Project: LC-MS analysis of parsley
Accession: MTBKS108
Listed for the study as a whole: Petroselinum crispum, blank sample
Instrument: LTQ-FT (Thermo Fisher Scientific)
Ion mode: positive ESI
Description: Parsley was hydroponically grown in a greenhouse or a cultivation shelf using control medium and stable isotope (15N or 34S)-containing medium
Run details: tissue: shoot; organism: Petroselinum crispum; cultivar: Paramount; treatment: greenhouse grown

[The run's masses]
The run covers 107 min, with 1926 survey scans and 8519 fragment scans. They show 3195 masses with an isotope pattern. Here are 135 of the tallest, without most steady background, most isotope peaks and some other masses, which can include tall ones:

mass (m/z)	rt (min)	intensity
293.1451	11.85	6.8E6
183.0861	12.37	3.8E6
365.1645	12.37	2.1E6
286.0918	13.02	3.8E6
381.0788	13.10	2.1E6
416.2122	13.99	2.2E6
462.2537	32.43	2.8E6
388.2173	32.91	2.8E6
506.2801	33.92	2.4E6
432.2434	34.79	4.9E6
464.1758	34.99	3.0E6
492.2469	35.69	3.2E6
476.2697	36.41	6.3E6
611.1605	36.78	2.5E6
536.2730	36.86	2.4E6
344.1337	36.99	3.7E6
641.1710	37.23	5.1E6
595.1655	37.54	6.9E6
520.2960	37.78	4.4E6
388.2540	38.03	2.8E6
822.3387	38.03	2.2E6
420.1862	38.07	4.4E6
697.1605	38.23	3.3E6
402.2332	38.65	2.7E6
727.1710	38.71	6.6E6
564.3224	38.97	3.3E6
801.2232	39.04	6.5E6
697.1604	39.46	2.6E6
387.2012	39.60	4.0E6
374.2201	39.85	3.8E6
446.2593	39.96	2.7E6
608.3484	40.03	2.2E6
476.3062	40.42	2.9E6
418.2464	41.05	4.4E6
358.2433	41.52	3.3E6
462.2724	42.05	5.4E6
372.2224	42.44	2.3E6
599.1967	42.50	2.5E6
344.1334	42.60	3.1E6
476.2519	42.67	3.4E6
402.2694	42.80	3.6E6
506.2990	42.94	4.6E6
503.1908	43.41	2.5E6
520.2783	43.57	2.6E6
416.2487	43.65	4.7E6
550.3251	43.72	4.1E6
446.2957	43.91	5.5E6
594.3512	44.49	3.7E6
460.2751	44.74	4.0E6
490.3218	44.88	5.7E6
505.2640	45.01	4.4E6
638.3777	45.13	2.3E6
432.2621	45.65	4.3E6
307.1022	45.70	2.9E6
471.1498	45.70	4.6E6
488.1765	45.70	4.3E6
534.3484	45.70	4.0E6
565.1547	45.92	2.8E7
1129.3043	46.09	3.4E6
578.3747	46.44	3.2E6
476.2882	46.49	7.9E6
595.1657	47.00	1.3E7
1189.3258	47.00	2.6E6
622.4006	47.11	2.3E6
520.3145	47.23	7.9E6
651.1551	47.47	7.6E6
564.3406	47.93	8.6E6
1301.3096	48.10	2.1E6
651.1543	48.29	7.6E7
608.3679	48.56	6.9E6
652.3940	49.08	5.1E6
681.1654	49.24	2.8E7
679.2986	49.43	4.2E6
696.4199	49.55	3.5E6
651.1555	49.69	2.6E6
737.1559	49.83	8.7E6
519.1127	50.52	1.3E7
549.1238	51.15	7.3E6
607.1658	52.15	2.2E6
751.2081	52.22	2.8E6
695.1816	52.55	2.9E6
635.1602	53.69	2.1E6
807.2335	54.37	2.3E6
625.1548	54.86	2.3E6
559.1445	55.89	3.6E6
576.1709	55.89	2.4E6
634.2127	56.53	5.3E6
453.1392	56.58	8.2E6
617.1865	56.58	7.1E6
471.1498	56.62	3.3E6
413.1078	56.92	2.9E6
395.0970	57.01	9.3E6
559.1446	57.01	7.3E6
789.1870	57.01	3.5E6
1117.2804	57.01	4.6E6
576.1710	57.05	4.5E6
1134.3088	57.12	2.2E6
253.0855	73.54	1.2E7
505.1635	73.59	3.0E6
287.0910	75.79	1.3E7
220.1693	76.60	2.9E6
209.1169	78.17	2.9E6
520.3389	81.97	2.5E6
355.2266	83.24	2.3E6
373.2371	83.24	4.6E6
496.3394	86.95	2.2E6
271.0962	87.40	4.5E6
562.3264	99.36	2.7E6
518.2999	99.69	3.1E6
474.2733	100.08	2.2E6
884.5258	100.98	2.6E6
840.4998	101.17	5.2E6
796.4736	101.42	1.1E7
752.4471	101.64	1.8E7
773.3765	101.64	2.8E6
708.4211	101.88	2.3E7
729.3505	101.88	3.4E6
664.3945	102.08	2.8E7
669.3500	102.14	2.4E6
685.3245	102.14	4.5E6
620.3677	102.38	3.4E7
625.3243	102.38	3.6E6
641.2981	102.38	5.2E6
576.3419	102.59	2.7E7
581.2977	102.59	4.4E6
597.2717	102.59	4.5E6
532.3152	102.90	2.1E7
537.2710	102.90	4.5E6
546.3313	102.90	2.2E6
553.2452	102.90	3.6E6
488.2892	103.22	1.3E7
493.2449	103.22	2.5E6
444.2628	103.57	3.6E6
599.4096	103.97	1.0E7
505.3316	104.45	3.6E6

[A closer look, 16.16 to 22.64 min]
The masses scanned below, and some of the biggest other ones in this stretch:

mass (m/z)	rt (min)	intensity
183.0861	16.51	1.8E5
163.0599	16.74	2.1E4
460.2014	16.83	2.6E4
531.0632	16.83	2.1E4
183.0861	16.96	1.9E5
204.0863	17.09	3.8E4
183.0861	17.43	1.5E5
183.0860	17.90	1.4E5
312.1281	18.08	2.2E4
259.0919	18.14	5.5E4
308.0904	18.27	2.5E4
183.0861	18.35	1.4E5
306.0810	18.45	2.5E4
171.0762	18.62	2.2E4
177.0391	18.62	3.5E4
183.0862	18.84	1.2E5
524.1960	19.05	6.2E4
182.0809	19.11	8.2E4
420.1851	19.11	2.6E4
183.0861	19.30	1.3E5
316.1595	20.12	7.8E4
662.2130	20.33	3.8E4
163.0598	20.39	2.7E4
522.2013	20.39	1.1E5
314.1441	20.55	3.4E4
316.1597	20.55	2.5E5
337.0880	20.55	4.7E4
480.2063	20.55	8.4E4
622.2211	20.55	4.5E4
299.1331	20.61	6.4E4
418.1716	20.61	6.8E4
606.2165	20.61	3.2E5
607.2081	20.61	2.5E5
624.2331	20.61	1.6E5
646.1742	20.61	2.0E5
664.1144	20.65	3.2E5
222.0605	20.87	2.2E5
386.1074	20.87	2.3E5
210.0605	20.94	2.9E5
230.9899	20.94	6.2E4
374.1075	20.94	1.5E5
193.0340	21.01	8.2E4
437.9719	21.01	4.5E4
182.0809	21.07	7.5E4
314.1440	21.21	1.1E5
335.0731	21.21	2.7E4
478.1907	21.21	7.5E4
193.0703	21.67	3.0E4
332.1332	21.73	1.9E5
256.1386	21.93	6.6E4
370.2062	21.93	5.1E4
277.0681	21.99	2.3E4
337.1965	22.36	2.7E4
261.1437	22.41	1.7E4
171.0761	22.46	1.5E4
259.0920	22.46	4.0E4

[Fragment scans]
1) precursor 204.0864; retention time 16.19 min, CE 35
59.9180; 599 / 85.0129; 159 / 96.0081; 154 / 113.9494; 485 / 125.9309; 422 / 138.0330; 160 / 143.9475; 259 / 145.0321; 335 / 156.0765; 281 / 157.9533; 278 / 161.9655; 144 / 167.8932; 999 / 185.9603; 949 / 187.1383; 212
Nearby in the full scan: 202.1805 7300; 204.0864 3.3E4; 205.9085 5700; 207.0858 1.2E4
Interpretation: No confident match or formula.

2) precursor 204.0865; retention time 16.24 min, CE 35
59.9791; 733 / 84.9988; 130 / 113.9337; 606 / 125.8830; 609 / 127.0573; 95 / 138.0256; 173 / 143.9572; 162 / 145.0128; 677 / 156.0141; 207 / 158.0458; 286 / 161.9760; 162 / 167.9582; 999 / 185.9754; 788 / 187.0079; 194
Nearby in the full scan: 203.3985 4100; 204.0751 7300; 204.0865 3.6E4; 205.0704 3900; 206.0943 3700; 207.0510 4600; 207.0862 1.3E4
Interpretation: Losses from the precursor: C2H6O to 158.0458, C3H9N to 145.0128.

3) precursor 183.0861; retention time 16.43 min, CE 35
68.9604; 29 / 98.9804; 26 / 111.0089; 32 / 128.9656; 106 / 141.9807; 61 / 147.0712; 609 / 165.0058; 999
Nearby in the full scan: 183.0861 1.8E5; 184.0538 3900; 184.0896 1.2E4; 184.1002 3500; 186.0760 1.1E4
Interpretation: Best ion formula, uncertain: C6H15O6+. A better scan would help confirm this. Much of the strong signal is not assigned to this ion.

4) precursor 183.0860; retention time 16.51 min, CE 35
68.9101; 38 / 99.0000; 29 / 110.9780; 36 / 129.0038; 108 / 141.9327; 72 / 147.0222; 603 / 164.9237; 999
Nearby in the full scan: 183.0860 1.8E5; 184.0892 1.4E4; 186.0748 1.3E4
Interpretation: Best ion formula, uncertain: C6H15O6+. Much of the strong signal is not assigned to this ion.

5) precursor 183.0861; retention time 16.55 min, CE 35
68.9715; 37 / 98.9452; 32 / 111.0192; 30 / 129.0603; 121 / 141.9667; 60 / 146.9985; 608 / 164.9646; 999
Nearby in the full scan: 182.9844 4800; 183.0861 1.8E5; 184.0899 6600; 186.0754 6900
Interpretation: Best ion formula, uncertain: C6H15O6+. Much of the strong signal is not assigned to this ion.

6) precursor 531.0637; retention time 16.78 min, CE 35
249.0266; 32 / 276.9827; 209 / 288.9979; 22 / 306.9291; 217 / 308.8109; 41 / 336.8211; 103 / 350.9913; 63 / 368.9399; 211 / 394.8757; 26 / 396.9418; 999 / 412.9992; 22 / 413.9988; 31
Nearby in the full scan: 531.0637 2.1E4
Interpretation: Likely inorganic or metal-containing ion. Confidence 0.65.

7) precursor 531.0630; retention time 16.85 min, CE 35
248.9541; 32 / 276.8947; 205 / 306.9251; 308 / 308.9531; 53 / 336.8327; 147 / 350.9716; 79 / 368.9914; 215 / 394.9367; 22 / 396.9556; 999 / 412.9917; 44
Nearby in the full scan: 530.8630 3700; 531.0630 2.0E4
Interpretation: Likely inorganic or metal-containing ion. Confidence 0.65.

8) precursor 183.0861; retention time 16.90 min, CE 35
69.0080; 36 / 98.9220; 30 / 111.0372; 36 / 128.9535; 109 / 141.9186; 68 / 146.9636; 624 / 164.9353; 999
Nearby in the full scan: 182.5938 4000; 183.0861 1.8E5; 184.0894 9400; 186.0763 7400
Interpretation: Best ion formula, uncertain: C6H15O6+. A better scan would help confirm this. Much of the strong signal is not assigned to this ion.

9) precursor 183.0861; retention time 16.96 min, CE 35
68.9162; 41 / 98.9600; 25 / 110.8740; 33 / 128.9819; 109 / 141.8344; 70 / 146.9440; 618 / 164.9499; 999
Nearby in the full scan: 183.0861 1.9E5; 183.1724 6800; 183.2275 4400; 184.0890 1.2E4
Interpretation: Best ion formula, uncertain: C6H15O6+. A better scan would help confirm this. Much of the strong signal is not assigned to this ion.

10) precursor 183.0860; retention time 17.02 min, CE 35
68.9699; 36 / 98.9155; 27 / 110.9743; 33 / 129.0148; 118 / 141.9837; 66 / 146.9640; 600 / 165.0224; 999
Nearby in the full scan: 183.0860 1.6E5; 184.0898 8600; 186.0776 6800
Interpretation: Best ion formula, uncertain: C6H15O6+. A better scan would help confirm this. Much of the strong signal is not assigned to this ion.

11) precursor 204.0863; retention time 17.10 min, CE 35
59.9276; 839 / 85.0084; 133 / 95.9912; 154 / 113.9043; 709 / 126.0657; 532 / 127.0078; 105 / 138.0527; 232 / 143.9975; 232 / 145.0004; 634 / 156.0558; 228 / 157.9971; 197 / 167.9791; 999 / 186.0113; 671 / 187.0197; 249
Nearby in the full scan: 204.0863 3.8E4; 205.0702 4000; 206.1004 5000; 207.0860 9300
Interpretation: Unknown.

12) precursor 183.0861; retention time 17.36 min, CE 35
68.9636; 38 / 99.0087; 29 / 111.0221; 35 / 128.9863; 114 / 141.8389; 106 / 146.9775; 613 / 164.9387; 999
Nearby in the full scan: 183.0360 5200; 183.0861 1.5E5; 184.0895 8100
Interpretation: Best ion formula, uncertain: C6H15O6+. Much of the strong signal is not assigned to this ion.

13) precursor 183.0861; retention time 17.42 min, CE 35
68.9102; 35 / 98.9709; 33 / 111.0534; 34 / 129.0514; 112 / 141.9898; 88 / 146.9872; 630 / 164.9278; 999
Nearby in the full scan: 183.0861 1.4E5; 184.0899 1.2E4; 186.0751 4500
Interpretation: Best ion formula, uncertain: C6H15O6+. Much of the strong signal is not assigned to this ion.

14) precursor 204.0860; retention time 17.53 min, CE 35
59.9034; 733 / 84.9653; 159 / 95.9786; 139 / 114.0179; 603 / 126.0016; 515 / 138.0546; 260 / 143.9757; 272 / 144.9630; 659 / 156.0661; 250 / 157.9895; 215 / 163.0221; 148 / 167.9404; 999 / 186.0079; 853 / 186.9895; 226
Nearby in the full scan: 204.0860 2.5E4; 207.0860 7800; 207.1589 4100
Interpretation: Unknown.

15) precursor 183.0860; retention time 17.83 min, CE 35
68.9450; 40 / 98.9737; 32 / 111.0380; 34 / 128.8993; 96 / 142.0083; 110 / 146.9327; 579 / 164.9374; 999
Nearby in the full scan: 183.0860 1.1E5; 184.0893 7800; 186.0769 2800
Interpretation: Likely siloxane background ion. A better scan would help confirm this. Confidence 0.93.

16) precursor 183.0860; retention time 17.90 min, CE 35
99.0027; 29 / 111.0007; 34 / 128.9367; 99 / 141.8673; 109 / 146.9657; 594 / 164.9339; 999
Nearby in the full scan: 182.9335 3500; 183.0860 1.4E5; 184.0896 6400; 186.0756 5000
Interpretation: Likely siloxane background ion. A better scan would help confirm this. Confidence 0.93.

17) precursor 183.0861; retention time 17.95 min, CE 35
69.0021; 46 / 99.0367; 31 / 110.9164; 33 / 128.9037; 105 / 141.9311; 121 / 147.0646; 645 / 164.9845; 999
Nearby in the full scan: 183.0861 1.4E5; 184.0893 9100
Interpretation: Likely siloxane background ion. Confidence 0.95.

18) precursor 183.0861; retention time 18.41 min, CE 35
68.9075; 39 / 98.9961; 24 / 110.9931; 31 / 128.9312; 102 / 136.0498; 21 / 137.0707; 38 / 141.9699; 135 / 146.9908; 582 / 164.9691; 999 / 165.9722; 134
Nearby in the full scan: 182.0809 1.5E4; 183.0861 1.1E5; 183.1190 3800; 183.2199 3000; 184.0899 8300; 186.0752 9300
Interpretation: Best ion formula, uncertain: C6H15O6+. Much of the strong signal is not assigned to this ion.

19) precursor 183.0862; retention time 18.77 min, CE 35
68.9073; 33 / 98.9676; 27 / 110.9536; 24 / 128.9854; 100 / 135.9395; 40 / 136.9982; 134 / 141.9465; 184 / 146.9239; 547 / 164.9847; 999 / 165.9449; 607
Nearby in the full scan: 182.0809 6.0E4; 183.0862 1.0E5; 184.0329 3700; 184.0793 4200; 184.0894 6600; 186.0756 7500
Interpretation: Best ion formula, uncertain: C6H15O6+. Much of the strong signal is not assigned to this ion.

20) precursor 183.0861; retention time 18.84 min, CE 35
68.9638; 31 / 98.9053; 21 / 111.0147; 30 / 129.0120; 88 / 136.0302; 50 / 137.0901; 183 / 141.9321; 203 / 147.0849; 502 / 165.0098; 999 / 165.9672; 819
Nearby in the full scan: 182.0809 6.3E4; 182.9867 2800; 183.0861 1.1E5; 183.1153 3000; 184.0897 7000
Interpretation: Best ion formula, uncertain: C6H15O6+. A better scan would help confirm this. Much of the strong signal is not assigned to this ion.

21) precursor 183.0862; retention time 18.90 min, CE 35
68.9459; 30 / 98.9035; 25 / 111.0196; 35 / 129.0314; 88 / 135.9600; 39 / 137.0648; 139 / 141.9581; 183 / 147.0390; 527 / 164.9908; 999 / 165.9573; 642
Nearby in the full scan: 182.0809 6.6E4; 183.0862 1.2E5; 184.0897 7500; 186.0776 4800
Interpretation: Best ion formula, uncertain: C6H15O6+. A better scan would help confirm this. Much of the strong signal is not assigned to this ion.

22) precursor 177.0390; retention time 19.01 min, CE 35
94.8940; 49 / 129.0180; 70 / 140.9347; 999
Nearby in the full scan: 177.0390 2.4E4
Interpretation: Best ion formula, uncertain: C6H9O6+. Much of the strong signal is not assigned to this ion.

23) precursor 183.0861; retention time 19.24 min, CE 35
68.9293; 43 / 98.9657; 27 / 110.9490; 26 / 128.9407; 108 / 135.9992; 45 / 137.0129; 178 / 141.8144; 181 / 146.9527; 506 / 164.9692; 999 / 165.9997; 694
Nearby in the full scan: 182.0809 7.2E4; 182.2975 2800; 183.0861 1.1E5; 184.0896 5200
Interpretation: Best ion formula, uncertain: C6H15O6+. Much of the strong signal is not assigned to this ion.

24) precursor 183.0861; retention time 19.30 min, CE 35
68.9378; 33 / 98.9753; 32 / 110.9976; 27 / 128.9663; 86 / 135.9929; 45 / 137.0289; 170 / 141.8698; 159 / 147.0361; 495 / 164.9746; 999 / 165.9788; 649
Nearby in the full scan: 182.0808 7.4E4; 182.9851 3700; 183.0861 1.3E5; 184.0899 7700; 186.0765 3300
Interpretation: Best ion formula, uncertain: C6H15O6+. Much of the strong signal is not assigned to this ion.

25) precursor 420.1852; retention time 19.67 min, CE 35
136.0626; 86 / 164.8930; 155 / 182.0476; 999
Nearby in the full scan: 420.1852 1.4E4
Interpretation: Unassigned.

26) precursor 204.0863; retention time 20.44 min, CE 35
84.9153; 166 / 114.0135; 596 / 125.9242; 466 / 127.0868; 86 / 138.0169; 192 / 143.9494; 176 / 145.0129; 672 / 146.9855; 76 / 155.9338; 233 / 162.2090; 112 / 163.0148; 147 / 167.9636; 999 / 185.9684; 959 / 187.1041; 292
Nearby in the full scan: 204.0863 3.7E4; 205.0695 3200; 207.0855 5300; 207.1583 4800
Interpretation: Losses from the precursor: C3H9N to 145.0129.

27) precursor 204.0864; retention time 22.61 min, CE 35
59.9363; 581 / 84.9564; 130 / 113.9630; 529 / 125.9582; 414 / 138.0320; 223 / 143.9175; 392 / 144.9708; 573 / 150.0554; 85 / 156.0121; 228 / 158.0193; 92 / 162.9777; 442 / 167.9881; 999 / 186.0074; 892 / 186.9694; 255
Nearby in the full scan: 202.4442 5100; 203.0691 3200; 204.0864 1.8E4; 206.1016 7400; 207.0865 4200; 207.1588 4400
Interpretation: Best ion formula, uncertain: C8H14NO5+. Another ion of the same compound would help confirm this. Much of the strong signal is not assigned to this ion.

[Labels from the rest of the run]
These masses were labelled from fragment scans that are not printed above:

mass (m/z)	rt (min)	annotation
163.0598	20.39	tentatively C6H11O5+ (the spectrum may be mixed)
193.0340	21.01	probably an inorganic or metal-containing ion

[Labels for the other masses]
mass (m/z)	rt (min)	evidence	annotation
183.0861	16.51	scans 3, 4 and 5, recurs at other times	tentatively C6H15O6+ (the spectrum may be mixed) (perhaps background, or a peak's tail)
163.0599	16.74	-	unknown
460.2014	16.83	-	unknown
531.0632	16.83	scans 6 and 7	probably an inorganic or metal-containing ion
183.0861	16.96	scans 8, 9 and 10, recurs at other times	tentatively C6H15O6+ (the spectrum may be mixed) (perhaps background, or a peak's tail)
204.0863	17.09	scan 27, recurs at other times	tentatively C8H14NO5+ (the spectrum may be mixed) (perhaps background, or a peak's tail)
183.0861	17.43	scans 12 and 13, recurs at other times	tentatively C6H15O6+ (the spectrum may be mixed) (perhaps background, or a peak's tail)
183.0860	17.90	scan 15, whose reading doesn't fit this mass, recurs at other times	unknown (perhaps background, or a peak's tail)
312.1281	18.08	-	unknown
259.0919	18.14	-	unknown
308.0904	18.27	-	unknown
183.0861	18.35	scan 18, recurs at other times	tentatively C6H15O6+ (the spectrum may be mixed) (perhaps background, or a peak's tail)
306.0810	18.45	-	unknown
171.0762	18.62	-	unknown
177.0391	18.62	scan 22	tentatively C6H9O6+ (the spectrum may be mixed)
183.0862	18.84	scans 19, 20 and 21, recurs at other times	tentatively C6H15O6+ (the spectrum may be mixed) (perhaps background, or a peak's tail)
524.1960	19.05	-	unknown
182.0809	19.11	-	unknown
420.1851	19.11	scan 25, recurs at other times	unknown (perhaps background, or a peak's tail)
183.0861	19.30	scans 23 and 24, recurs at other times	tentatively C6H15O6+ (the spectrum may be mixed) (perhaps background, or a peak's tail)
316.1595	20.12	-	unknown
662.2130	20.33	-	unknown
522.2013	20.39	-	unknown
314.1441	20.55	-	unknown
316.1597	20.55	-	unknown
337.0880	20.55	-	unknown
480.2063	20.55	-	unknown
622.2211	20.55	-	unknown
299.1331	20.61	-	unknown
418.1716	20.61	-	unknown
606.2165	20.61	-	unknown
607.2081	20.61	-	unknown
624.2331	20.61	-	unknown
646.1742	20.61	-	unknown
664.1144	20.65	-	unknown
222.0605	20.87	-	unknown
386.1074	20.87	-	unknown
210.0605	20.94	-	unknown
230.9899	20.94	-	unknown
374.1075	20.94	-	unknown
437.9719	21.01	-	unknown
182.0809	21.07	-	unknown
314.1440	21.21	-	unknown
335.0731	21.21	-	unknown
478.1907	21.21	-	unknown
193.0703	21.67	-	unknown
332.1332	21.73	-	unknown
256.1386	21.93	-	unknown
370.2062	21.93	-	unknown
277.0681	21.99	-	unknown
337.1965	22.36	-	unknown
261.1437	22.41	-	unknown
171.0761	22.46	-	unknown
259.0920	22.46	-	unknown